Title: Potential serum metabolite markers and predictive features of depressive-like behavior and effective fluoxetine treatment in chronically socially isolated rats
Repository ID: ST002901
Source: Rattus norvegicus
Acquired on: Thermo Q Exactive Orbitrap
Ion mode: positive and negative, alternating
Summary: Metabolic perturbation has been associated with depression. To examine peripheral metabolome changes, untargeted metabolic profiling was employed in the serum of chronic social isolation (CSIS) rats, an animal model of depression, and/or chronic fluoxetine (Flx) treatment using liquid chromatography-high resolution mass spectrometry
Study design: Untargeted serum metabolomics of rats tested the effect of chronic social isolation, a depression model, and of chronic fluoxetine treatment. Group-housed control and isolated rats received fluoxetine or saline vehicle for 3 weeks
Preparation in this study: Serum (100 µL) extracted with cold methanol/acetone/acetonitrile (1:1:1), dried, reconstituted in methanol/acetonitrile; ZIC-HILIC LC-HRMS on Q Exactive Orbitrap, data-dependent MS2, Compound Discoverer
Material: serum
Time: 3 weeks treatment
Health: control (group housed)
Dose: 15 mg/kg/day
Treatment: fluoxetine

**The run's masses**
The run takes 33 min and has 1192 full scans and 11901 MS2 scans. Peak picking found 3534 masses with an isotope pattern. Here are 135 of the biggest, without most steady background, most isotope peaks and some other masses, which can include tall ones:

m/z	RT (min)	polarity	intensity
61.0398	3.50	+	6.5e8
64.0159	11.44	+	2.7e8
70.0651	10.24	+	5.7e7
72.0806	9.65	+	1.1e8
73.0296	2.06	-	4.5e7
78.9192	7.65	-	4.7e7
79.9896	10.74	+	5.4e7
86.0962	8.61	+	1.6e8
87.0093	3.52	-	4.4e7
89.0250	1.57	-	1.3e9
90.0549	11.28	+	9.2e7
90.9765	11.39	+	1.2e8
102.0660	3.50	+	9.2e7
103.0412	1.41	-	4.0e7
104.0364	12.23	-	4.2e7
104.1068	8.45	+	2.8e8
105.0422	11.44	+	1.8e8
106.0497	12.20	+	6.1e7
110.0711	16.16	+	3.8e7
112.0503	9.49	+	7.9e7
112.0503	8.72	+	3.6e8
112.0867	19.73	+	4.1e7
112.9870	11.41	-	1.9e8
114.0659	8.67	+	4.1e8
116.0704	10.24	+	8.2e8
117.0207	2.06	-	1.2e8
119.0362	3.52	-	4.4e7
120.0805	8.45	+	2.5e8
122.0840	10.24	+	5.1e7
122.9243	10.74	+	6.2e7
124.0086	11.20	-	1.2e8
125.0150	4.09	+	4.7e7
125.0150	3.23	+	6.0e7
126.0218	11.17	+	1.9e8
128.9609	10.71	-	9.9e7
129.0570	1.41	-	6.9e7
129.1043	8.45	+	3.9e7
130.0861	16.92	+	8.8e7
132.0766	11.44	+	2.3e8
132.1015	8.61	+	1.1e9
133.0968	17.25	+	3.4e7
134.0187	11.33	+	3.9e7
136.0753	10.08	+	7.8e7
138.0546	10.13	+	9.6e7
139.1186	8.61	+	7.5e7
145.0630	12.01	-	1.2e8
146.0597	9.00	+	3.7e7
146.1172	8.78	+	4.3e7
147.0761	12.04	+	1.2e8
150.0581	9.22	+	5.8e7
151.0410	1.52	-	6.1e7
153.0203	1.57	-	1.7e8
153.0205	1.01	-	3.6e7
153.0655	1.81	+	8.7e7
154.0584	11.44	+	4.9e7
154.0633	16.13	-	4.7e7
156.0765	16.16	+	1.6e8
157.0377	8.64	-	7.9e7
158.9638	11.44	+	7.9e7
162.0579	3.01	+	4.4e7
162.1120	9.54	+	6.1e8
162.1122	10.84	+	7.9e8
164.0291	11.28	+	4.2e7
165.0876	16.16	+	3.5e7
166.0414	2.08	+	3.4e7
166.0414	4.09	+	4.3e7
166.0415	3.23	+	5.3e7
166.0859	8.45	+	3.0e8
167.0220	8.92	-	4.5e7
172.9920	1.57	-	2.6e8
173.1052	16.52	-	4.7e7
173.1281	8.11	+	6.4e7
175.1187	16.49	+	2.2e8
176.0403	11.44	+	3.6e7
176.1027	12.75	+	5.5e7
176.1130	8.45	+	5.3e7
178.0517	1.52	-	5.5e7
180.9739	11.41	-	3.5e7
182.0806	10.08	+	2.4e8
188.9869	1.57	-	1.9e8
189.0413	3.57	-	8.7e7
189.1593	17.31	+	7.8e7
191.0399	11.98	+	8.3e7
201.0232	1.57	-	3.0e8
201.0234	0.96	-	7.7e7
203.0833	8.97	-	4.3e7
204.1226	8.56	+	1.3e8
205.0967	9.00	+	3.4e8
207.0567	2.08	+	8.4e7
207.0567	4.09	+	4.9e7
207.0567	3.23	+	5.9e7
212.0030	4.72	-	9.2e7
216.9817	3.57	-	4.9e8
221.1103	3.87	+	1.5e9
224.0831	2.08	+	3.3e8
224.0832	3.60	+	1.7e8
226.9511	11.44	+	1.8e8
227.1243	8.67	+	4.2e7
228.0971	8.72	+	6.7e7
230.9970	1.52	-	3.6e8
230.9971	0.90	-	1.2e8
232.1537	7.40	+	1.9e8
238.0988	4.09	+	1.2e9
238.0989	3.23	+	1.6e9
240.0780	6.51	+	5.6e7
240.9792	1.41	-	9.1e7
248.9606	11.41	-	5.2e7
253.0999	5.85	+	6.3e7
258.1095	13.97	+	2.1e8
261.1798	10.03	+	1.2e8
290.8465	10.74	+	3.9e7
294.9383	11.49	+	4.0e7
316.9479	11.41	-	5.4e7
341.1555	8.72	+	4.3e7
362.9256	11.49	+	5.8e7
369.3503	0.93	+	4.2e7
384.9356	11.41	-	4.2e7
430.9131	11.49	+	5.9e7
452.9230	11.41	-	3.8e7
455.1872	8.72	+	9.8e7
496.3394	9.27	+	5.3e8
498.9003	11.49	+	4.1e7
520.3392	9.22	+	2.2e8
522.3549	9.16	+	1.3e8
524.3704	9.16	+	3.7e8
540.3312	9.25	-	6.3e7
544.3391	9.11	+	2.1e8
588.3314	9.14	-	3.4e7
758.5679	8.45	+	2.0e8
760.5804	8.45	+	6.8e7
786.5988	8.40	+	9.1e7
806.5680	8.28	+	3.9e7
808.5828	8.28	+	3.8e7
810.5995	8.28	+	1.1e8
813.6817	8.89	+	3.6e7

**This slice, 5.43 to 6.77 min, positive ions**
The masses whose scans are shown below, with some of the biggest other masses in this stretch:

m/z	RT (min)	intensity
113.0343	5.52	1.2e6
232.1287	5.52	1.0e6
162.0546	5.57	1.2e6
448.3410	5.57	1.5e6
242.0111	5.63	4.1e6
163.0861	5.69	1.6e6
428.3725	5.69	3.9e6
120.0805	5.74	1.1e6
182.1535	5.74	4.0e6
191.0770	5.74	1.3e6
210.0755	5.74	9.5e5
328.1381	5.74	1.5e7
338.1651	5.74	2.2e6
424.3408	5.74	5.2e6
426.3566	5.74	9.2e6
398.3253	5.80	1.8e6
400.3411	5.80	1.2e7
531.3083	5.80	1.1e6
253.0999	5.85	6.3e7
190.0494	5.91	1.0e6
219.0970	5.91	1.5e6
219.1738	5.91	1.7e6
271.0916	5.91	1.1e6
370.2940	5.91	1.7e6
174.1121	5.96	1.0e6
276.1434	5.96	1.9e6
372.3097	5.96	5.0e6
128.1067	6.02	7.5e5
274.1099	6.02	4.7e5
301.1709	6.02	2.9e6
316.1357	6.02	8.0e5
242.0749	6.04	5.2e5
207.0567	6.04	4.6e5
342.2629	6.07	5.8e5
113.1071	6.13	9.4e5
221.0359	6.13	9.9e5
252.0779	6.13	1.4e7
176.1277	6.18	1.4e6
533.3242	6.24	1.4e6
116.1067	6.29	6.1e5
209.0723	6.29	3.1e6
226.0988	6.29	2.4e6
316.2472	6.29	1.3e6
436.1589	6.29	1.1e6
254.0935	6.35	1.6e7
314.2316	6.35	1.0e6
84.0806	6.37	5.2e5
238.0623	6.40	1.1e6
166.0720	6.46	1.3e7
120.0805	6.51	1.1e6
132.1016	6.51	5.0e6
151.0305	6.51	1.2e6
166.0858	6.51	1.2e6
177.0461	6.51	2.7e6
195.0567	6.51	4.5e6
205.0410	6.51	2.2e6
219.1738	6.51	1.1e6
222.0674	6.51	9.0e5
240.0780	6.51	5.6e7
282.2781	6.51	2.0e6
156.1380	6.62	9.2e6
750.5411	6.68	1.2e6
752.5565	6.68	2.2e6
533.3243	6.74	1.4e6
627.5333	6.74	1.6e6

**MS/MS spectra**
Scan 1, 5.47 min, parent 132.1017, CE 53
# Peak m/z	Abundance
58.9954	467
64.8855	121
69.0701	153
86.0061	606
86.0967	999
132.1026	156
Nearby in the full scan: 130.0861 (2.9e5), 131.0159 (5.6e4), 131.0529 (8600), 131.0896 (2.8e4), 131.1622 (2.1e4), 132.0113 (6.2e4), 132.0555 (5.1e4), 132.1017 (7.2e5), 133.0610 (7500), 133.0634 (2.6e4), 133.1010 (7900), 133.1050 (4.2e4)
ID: Likely formula C6H13NO2 ([M+H]+, ion C6H14NO2+).

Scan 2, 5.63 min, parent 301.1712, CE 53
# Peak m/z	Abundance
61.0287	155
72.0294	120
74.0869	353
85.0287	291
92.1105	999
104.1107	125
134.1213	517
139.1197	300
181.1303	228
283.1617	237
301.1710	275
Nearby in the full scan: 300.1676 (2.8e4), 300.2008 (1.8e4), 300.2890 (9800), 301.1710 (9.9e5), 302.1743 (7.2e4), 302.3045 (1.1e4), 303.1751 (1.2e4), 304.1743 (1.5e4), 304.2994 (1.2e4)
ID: Mass differences fit H2O to 283.1617, C6H10O5 to 139.1197.

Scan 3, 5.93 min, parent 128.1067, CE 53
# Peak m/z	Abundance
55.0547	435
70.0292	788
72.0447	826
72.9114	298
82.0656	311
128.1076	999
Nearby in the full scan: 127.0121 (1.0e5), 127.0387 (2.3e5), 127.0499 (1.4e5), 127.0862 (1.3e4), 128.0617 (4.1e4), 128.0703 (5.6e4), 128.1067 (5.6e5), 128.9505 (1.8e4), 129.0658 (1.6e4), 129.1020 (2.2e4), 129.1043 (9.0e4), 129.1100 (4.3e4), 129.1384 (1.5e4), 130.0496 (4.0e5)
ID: Composition C7H14NO+; not identified further.
Assigned peaks:
- 128.1076 C7H14NO+ (precursor)
- 82.0656 C5H8N+ (loss of C2H6O)
- 72.0447 C3H6NO+ (loss of C4H8)
- 70.0292 C3H4NO+ (loss of C4H10)
- 55.0547 C4H7+ (loss of C3H7NO)

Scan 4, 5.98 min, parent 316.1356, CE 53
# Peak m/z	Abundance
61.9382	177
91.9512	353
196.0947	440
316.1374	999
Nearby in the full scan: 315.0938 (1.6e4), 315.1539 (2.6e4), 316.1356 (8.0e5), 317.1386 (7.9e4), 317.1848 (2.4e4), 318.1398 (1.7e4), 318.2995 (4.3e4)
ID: Tentative composition C12H23NNaO7+. This scan alone may not settle the call.

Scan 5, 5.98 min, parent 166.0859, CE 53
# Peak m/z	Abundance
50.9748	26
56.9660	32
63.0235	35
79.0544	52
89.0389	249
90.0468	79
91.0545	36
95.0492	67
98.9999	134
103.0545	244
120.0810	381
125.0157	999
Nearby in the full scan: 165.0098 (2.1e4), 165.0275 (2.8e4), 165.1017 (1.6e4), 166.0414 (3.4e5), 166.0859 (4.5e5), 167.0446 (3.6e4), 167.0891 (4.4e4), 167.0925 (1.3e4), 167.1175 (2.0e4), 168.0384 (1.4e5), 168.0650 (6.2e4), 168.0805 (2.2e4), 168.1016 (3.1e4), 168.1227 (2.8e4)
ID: Composition C9H12NO2+; not identified further. Some main peaks are unassigned, so the spectrum may be mixed.

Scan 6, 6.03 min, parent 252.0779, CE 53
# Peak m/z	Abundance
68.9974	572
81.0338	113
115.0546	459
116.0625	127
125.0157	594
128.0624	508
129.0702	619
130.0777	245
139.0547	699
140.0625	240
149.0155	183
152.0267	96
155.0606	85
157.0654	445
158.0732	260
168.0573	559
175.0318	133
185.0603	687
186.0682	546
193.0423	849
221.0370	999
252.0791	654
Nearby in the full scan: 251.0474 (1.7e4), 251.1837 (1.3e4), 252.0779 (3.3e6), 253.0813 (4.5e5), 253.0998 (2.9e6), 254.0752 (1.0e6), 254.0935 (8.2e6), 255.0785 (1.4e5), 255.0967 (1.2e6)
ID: Composition C13H15ClNO2+; not identified further.
Assigned peaks:
- 252.0791 C13H15ClNO2+ (precursor)
- 221.0370 C12H10ClO2+ (loss of CH5N)
- 193.0423 C11H10ClO+ (loss of C2H5NO)
- 186.0682 C9H13ClNO+ (loss of C4H2O)
- 185.0603 C9H12ClNO+•
- 175.0318 C11H8Cl+ (loss of C2H7NO2)
- 168.0573 C9H11ClN+ (loss of C4H4O2)
- 157.0654 C11H9O+ (loss of C2H6ClNO)
- 152.0267 C8H7ClN+
- 149.0155 C9H6Cl+
- 140.0625 C11H8+•
- 139.0547 C11H7+
- 130.0777 C10H10+•
- 129.0702 C10H9+
- 128.0624 C10H8+•
- 125.0157 C7H6Cl+
- 116.0625 C9H8+•
- 115.0546 C9H7+
- 81.0338 C5H5O+
- 68.9974 C3HO2+

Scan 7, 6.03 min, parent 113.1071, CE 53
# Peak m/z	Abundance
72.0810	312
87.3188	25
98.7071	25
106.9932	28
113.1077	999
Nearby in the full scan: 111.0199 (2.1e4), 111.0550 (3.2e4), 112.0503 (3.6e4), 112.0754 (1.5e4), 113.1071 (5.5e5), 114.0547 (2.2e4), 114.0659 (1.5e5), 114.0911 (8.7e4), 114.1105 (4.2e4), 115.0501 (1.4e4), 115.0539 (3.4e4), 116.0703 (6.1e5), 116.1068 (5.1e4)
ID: Composition C6H13N2+; not identified further. This scan alone may not settle the call.
Assigned peaks:
- 113.1077 C6H13N2+ (precursor)
- 72.0810 C4H10N+ (loss of C2H3N)

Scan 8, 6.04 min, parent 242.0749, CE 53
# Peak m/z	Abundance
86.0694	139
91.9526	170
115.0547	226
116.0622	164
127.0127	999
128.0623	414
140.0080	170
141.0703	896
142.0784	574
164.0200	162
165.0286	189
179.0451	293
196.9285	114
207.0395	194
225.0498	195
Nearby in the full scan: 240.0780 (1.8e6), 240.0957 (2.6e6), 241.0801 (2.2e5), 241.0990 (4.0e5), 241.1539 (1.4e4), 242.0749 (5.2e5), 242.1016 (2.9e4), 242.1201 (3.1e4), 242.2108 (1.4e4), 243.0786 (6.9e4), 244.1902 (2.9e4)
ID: Composition C12H15ClNO2+; not identified further. What was isolated is the M+2 isotope of that ion.

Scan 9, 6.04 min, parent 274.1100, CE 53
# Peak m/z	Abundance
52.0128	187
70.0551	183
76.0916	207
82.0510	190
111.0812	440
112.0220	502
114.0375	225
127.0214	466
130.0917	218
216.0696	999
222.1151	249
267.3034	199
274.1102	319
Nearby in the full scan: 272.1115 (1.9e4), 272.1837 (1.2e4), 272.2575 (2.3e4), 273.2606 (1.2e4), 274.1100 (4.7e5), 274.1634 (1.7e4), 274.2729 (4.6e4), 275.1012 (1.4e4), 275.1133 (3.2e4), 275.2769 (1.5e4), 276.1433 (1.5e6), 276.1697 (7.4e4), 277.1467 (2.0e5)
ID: Formula candidates: C12H20NO4S+, score 0.69. If right, neutral C12H19NO4S, [M+H]+. If C12H20NO4S+: assigned ions: 216.0696 C9H14NO3S+, 127.0214 C6H7OS+, 114.0375 C5H8NS+, 112.0220 C5H6NS+, 111.0812 C7H11O+.

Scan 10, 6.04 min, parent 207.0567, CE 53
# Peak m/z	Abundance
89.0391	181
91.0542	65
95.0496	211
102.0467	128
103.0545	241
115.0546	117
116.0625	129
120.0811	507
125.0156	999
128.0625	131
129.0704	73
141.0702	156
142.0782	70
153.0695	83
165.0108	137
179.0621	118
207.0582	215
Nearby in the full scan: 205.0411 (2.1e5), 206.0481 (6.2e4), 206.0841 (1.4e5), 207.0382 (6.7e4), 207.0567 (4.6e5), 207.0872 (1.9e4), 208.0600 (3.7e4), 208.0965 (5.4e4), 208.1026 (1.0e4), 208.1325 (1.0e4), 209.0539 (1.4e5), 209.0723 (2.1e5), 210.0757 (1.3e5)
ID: Mass differences fit CO to 179.0621, C3H6 to 165.0108.

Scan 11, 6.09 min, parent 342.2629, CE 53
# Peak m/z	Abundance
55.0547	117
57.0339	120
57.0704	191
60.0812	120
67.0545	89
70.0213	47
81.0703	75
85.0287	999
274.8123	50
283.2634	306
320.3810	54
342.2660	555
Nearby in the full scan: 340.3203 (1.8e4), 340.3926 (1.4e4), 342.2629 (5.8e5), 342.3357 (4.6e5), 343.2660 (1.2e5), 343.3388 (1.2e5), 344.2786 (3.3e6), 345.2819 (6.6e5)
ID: Composition C19H36NO4+; not identified further. Class: Fatty Acyls.
Assigned peaks:
- 342.2660 C19H36NO4+ (precursor)
- 283.2634 C18H35O2+ (loss of CHNO2)
- 85.0287 C4H5O2+
- 81.0703 C6H9+
- 67.0545 C5H7+
- 60.0812 C3H10N+
- 57.0704 C4H9+
- 57.0339 C3H5O+
- 55.0547 C4H7+

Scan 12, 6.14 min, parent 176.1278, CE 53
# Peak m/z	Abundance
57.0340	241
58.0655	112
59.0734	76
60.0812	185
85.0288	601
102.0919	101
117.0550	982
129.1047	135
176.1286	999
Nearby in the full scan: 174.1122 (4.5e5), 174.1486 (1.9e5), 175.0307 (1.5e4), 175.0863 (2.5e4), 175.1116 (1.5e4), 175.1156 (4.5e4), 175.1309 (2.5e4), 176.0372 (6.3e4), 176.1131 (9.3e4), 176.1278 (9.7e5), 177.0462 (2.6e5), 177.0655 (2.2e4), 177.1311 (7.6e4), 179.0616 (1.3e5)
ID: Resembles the [M+H]+ spectrum of Carnitine (C[N+](C)(C)CC(O)CC(=O)[O-], m/z 162.1125); the precursor differs by +CH2. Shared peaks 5, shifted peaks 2. Formula C8H17NO3, [M+H]+. Reads as one more CH2 (methylated form or homolog). The formula is firmer than the structure.
Assigned peaks:
- 176.1286 C8H18NO3+ (precursor)
- 117.0550 C5H9O3+ (loss of C3H9N)
- 102.0919 C5H12NO+ (loss of C3H6O2)
- 85.0288 C4H5O2+
- 60.0812 C3H10N+
- 58.0655 C3H8N+
- 57.0340 C3H5O+

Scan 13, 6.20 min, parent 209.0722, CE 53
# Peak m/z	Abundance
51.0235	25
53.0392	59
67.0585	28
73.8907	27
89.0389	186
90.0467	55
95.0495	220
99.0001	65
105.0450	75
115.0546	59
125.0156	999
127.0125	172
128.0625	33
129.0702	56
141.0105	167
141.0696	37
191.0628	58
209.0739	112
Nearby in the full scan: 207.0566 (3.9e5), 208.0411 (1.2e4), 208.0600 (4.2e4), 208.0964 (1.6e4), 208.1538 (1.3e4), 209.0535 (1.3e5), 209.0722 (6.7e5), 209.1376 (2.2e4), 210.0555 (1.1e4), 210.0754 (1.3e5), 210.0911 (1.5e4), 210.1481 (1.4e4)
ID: Composition C12H14ClO+; not identified further.
Candidates for C12H13ClO [M+H]+, with the chance of each:
- 0.05 6-(2-chlorophenyl)bicyclo[3.1.0]hexan-6-ol, OC1(c2ccccc2Cl)C2CCCC21
- 0.04 (2-chlorophenyl)-cyclopentylmethanone, O=C(c1ccccc1Cl)C1CCCC1
- 0.04 1-(2-chlorophenyl)cyclopentane-1-carbaldehyde, O=CC1(c2ccccc2Cl)CCCC1
- 0.03 2-(2-chlorophenyl)cyclohexan-1-one, O=C1CCCCC1c1ccccc1Cl
- 0.84 something else
Assigned peaks:
- 209.0739 C12H14ClO+ (precursor)
- 191.0628 C12H12Cl+ (loss of H2O)
- 141.0105 C7H6ClO+ (loss of C5H8)
- 129.0702 C10H9+ (loss of C2H5ClO)
- 125.0156 C7H6Cl+ (loss of C5H8O)
- 115.0546 C9H7+ (loss of C3H7ClO)
- 99.0001 C5H4Cl+
- 95.0495 C6H7O+
- 89.0389 C7H5+
- 53.0392 C4H5+

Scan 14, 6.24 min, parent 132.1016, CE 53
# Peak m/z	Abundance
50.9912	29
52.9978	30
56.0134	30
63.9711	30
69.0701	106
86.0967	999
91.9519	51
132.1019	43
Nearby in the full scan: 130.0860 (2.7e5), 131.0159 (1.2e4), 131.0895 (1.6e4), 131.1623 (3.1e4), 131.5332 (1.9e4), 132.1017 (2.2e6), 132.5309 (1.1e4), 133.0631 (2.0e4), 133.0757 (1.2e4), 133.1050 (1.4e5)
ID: Likely formula C6H13NO2 ([M+H]+, ion C6H14NO2+). Class: Carboxylic acids and derivatives.
Candidates for C6H13NO2 [M+H]+, with the chance of each:
- 0.33 Leucine, CC(C)CC(N)C(=O)O
- 0.09 Isoleucine, CCC(C)C(N)C(=O)O
- 0.07 Norleucine, CCCCC(N)C(=O)O
- 0.51 something else
Assigned peaks:
- 132.1019 C6H14NO2+ (precursor)
- 86.0967 C5H12N+ (loss of CH2O2)
- 69.0701 C5H9+ (loss of CH5NO2)

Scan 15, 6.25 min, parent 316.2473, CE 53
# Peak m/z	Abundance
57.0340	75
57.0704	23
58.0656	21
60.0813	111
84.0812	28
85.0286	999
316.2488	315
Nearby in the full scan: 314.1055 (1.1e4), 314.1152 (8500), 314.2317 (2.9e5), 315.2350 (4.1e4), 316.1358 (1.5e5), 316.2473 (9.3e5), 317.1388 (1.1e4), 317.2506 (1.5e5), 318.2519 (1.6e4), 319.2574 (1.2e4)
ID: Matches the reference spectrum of CAR 10:0: C17H33NO4, ion [M+H]+.
Assigned peaks:
- 316.2488 C17H34NO4+ (precursor)
- 85.0286 C4H5O2+
- 84.0812 C5H10N+
- 60.0813 C3H10N+
- 57.0704 C4H9+
- 57.0340 C3H5O+

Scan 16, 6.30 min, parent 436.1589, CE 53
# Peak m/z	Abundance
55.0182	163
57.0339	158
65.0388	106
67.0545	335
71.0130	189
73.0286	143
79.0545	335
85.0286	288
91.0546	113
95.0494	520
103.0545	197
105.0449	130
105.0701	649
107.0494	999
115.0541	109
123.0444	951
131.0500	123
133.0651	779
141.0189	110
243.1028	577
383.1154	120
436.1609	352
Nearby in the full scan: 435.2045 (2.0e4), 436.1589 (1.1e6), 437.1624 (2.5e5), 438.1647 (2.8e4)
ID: Likely formula C21H22O9 ([M+NH4]+, ion C21H26NO9+).
Candidates for C21H22O9 [M+NH4]+, with the chance of each:
- 0.33 Equol 7-O-glucuronide, O=C(O)C1OC(Oc2ccc3c(c2)OCC(c2ccc(O)cc2)C3)C(O)C(O)C1O
- 0.06 Equol 4'-O-glucuronide, O=C(O)C1OC(Oc2ccc(C3COc4cc(O)ccc4C3)cc2)C(O)C(O)C1O
- 0.61 something else
Assigned peaks:
- 436.1609 C21H26NO9+ (precursor)
- 243.1028 C15H15O3+
- 141.0189 C6H5O4+
- 133.0651 C9H9O+
- 131.0500 C9H7O+
- 123.0444 C7H7O2+
- 115.0541 C9H7+
- 107.0494 C7H7O+
- 105.0701 C8H9+
- 103.0545 C8H7+
- 95.0494 C6H7O+
- 91.0546 C7H7+
- 85.0286 C4H5O2+
- 79.0545 C6H7+
- 73.0286 C3H5O2+
- 71.0130 C3H3O2+
- 67.0545 C5H7+
- 65.0388 C5H5+
- 57.0339 C3H5O+
- 55.0182 C3H3O+

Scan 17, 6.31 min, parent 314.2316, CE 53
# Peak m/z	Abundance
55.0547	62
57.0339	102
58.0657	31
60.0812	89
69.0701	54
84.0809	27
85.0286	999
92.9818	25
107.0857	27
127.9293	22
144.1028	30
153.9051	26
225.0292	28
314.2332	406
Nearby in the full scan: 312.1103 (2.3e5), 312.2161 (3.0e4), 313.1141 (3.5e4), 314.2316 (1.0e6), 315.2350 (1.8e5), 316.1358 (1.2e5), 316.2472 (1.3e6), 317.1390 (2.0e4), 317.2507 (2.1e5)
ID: Composition C17H32NO4+; not identified further.
Assigned peaks:
- 314.2332 C17H32NO4+ (precursor)
- 85.0286 C4H5O2+
- 69.0701 C5H9+
- 60.0812 C3H10N+
- 57.0339 C3H5O+
- 55.0547 C4H7+

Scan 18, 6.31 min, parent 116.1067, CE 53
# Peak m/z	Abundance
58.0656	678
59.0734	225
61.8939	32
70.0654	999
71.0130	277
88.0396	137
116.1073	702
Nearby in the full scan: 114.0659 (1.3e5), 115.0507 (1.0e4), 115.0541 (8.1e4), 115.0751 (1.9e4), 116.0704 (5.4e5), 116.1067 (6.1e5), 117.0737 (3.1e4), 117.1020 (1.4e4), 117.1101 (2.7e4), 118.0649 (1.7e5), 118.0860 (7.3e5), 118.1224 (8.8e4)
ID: Composition C6H14NO+; not identified further.
Assigned peaks:
- 116.1073 C6H14NO+ (precursor)
- 70.0654 C4H8N+ (loss of C2H6O)
- 58.0656 C3H8N+ (loss of C3H6O)

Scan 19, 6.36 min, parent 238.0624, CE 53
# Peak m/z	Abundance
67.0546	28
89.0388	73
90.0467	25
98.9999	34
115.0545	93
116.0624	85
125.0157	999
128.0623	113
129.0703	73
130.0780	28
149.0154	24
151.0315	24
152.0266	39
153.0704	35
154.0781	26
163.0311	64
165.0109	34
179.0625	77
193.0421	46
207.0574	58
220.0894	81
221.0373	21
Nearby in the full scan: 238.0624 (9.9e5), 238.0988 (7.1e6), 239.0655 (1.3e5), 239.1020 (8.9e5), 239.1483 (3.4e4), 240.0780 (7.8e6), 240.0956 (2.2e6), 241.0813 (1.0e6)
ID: Composition C12H13ClNO2+; not identified further. Class: Benzene and substituted derivatives.
Assigned peaks:
- 193.0421 C11H10ClO+ (loss of CH3NO)
- 179.0625 C11H12Cl+ (loss of CHNO2)
- 163.0311 C10H8Cl+ (loss of C2H5NO2)
- 129.0703 C10H9+
- 128.0623 C10H8+•
- 125.0157 C7H6Cl+
- 115.0545 C9H7+
- 89.0388 C7H5+

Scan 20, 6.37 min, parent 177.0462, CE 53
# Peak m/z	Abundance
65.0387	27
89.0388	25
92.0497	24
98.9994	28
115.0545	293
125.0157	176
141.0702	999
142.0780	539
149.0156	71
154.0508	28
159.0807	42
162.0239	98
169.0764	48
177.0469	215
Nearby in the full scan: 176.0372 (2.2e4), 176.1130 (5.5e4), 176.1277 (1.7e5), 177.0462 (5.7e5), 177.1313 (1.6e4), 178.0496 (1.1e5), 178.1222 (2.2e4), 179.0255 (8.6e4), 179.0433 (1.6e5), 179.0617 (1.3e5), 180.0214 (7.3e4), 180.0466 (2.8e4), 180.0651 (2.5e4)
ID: Composition C11H10Cl+; not identified further. Possibly formed in the source.
Assigned peaks:
- 177.0469 C11H10Cl+ (precursor)
- 149.0156 C9H6Cl+ (loss of C2H4)
- 142.0780 C11H10+•
- 141.0702 C11H9+ (loss of HCl)
- 125.0157 C7H6Cl+ (loss of C4H4)
- 115.0545 C9H7+ (loss of C2H3Cl)

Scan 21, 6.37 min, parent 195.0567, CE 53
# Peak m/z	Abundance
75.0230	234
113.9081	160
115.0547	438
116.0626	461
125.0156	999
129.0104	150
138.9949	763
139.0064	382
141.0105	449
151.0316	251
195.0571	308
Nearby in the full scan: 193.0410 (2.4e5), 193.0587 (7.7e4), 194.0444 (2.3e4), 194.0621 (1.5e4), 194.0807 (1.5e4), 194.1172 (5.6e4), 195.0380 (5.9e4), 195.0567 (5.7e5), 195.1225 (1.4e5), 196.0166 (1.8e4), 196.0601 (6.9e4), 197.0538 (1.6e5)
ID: Composition C11H12ClO+; not identified further.
Assigned peaks:
- 195.0571 C11H12ClO+ (precursor)
- 151.0316 C9H8Cl+ (loss of C2H4O)
- 141.0105 C7H6ClO+ (loss of C4H6)
- 138.9949 C7H4ClO+ (loss of C4H8)
- 129.0104 C6H6ClO+ (loss of C5H6)
- 125.0156 C7H6Cl+ (loss of C4H6O)
- 116.0626 C9H8+•
- 115.0547 C9H7+ (loss of C2H5ClO)

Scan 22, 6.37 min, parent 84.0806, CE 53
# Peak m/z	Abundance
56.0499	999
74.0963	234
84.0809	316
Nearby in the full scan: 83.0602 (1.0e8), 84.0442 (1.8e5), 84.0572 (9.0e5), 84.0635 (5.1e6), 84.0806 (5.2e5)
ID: Composition C5H10N+; not identified further.
Candidates for C5H11NO [M+H-H2O]+, with the chance of each:
- 0.17 N-Butylformamide, CCCCNC=O
- 0.03 Diethylformamide, CCN(C=O)CC
- 0.80 something else
Assigned peaks:
- 84.0809 C5H10N+ (precursor)
- 56.0499 C3H6N+ (loss of C2H4)

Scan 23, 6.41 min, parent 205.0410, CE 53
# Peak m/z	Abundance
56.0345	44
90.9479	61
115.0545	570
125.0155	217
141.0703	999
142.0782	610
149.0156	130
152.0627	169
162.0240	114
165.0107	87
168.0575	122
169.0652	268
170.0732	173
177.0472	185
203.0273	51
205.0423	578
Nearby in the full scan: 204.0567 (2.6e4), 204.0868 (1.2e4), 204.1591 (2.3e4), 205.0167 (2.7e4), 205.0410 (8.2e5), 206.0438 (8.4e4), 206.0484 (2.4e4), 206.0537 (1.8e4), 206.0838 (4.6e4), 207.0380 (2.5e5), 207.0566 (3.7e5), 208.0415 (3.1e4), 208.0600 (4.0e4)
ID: Composition C12H10ClO+; not identified further.
Candidates, with the chance of each:
- 0.13 Clc1ccccc1C=Cc1ccco1 as [M+H]+ (in silico)
- 0.09 1-(7-chloro-1-benzofuran-2-yl)but-3-en-1-ol, C=CCC(O)c1cc2cccc(Cl)c2o1 as [M+H-H2O]+
- 0.08 2-[(E)-2-(4-chlorophenyl)ethenyl]furan, Clc1ccc(C=Cc2ccco2)cc1 as [M+H]+
- 0.07 (7-chloro-1-benzofuran-2-yl)-cyclopropylmethanol, OC(c1cc2cccc(Cl)c2o1)C1CC1 as [M+H-H2O]+
- 0.63 something else
Assigned peaks:
- 205.0423 C12H10ClO+ (precursor)
- 177.0472 C11H10Cl+ (loss of CO)
- 170.0732 C12H10O+•
- 169.0652 C12H9O+ (loss of HCl)
- 165.0107 C9H6ClO+ (loss of C3H4)
- 162.0240 C10H7Cl+•
- 152.0627 C12H8+•
- 149.0156 C9H6Cl+ (loss of C3H4O)
- 142.0782 C11H10+•
- 141.0703 C11H9+ (loss of CHClO)
- 125.0155 C7H6Cl+ (loss of C5H4O)
- 115.0545 C9H7+ (loss of C3H3ClO)

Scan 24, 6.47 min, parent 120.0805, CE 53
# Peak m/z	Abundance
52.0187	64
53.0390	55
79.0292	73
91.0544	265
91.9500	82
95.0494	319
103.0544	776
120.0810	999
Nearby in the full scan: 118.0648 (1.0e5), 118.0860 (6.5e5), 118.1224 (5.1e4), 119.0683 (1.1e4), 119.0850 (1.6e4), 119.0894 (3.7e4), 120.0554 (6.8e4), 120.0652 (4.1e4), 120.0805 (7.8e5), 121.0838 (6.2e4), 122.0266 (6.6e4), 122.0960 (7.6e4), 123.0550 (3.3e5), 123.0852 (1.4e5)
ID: Composition C8H10N+; not identified further.
Assigned peaks:
- 120.0810 C8H10N+ (precursor)
- 103.0544 C8H7+ (loss of NH3)
- 91.0544 C7H7+ (loss of CH3N)
- 53.0390 C4H5+ (loss of C4H5N)
- 52.0187 C3H2N+ (loss of C5H8)

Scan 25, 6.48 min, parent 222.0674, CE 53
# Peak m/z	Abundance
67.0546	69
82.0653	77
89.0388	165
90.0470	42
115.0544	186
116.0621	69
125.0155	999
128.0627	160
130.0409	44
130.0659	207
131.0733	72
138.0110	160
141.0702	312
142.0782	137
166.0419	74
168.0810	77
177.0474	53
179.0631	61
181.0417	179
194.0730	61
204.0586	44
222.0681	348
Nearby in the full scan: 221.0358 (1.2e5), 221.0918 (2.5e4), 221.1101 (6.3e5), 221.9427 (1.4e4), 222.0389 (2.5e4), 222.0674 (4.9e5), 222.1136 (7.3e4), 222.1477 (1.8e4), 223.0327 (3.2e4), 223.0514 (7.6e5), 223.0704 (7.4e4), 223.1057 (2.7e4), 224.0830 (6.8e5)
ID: Composition C12H13ClNO+; not identified further.
Assigned peaks:
- 222.0681 C12H13ClNO+ (precursor)
- 204.0586 C12H11ClN+ (loss of H2O)
- 194.0730 C11H13ClN+ (loss of CO)
- 181.0417 C10H10ClO+ (loss of C2H3N)
- 179.0631 C11H12Cl+ (loss of HNCO)
- 177.0474 C11H10Cl+ (loss of CH3NO)
- 168.0810 C12H10N+
- 166.0419 C9H9ClN+ (loss of C3H4O)
- 142.0782 C11H10+•
- 141.0702 C11H9+ (loss of CH4ClNO)
- 138.0110 C7H5ClN+ (loss of C5H8O)
- 130.0659 C9H8N+ (loss of C3H5ClO)
- 128.0627 C10H8+•
- 125.0155 C7H6Cl+ (loss of C5H7NO)
- 115.0544 C9H7+
- 89.0388 C7H5+
- 82.0653 C5H8N+
- 67.0546 C5H7+

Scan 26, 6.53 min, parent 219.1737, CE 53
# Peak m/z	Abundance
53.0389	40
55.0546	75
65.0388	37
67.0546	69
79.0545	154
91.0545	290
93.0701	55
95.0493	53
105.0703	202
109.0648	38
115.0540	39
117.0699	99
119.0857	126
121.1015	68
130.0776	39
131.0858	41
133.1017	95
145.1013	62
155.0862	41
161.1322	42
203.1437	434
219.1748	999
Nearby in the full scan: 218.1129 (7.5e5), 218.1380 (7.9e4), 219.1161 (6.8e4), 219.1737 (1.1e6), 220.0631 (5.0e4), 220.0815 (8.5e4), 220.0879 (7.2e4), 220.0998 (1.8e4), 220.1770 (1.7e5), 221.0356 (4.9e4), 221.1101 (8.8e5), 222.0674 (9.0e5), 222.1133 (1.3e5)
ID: Composition C15H23O+; not identified further.
Assigned peaks:
- 219.1748 C15H23O+ (precursor)
- 203.1437 C14H19O+ (loss of CH4)
- 161.1322 C12H17+ (loss of C3H6O)
- 145.1013 C11H13+ (loss of C4H10O)
- 133.1017 C10H13+ (loss of C5H10O)
- 131.0858 C10H11+ (loss of C5H12O)
- 121.1015 C9H13+ (loss of C6H10O)
- 119.0857 C9H11+
- 117.0699 C9H9+
- 115.0540 C9H7+
- 109.0648 C7H9O+
- 105.0703 C8H9+
- 95.0493 C6H7O+
- 93.0701 C7H9+
- 91.0545 C7H7+
- 79.0545 C6H7+
- 67.0546 C5H7+
- 65.0388 C5H5+
- 55.0546 C4H7+
- 53.0389 C4H5+

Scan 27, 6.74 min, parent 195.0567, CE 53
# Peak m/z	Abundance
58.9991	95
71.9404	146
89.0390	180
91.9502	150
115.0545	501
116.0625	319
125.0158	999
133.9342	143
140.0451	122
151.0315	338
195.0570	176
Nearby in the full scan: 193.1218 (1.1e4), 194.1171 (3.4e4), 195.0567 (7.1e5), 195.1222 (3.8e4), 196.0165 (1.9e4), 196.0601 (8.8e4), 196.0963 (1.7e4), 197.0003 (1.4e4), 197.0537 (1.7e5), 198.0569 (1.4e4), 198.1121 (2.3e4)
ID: Composition C11H12ClO+; not identified further.
Candidates for C11H13ClO2 [M+H-H2O]+, with the chance of each:
- 0.32 2-(4-chlorophenyl)oxan-2-ol, OC1(c2ccc(Cl)cc2)CCCCO1
- 0.03 5-(4-chlorophenyl)pentanoic acid, O=C(O)CCCCc1ccc(Cl)cc1
- 0.65 something else
Assigned peaks:
- 195.0570 C11H12ClO+ (precursor)
- 151.0315 C9H8Cl+ (loss of C2H4O)
- 125.0158 C7H6Cl+ (loss of C4H6O)
- 116.0625 C9H8+•
- 115.0545 C9H7+ (loss of C2H5ClO)
- 89.0390 C7H5+

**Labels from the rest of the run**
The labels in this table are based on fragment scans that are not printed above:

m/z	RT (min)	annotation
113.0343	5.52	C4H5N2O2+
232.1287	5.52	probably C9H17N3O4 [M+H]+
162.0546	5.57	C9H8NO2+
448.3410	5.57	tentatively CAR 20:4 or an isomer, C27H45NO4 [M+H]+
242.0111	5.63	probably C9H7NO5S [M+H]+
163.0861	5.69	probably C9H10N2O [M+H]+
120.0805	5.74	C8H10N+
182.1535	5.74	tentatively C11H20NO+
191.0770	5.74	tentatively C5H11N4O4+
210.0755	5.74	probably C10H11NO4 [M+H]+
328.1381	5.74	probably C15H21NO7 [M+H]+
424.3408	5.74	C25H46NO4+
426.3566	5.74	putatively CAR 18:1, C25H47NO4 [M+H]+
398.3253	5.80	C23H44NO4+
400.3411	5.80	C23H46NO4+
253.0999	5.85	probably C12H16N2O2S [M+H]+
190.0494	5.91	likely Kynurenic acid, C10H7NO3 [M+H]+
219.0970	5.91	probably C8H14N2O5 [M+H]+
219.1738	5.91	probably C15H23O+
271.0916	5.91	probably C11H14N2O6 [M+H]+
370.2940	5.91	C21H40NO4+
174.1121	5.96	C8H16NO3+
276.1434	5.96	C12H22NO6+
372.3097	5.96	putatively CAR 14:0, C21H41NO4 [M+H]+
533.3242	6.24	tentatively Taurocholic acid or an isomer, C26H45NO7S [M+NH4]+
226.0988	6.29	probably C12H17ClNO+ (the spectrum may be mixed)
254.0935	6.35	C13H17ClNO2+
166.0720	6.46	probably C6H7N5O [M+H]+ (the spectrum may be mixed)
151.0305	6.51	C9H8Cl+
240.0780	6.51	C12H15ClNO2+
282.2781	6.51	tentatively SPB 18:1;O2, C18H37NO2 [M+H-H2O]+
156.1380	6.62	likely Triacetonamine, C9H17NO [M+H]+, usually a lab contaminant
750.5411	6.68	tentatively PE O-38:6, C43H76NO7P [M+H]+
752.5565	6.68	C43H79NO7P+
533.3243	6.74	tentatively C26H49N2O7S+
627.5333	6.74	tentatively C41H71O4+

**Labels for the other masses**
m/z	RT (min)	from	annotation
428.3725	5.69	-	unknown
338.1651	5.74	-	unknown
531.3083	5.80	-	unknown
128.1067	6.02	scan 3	C7H14NO+
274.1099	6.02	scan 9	unknown
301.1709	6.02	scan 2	unknown
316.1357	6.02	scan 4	tentatively C12H23NNaO7+
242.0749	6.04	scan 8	perhaps an isotope peak of C12H15ClNO2+
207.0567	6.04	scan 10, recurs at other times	unknown (perhaps background, or a peak's tail)
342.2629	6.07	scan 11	C19H36NO4+
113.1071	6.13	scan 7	probably C6H13N2+
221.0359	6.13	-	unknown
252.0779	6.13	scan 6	C13H15ClNO2+
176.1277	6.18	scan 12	probably C8H17NO3 [M+H]+
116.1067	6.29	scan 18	C6H14NO+
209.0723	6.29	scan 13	C12H14ClO+
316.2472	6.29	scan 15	putatively CAR 10:0, C17H33NO4 [M+H]+
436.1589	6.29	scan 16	probably C21H22O9 [M+NH4]+
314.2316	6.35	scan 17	C17H32NO4+
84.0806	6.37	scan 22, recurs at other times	C5H10N+ (perhaps background, or a peak's tail)
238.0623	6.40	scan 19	C12H13ClNO2+
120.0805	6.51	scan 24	C8H10N+
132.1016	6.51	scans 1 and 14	probably C6H13NO2 [M+H]+
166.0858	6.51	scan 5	probably C9H12NO2+ (the spectrum may be mixed)
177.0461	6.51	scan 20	C11H10Cl+
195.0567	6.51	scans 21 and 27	C11H12ClO+
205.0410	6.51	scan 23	C12H10ClO+
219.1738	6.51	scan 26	C15H23O+
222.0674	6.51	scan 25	C12H13ClNO+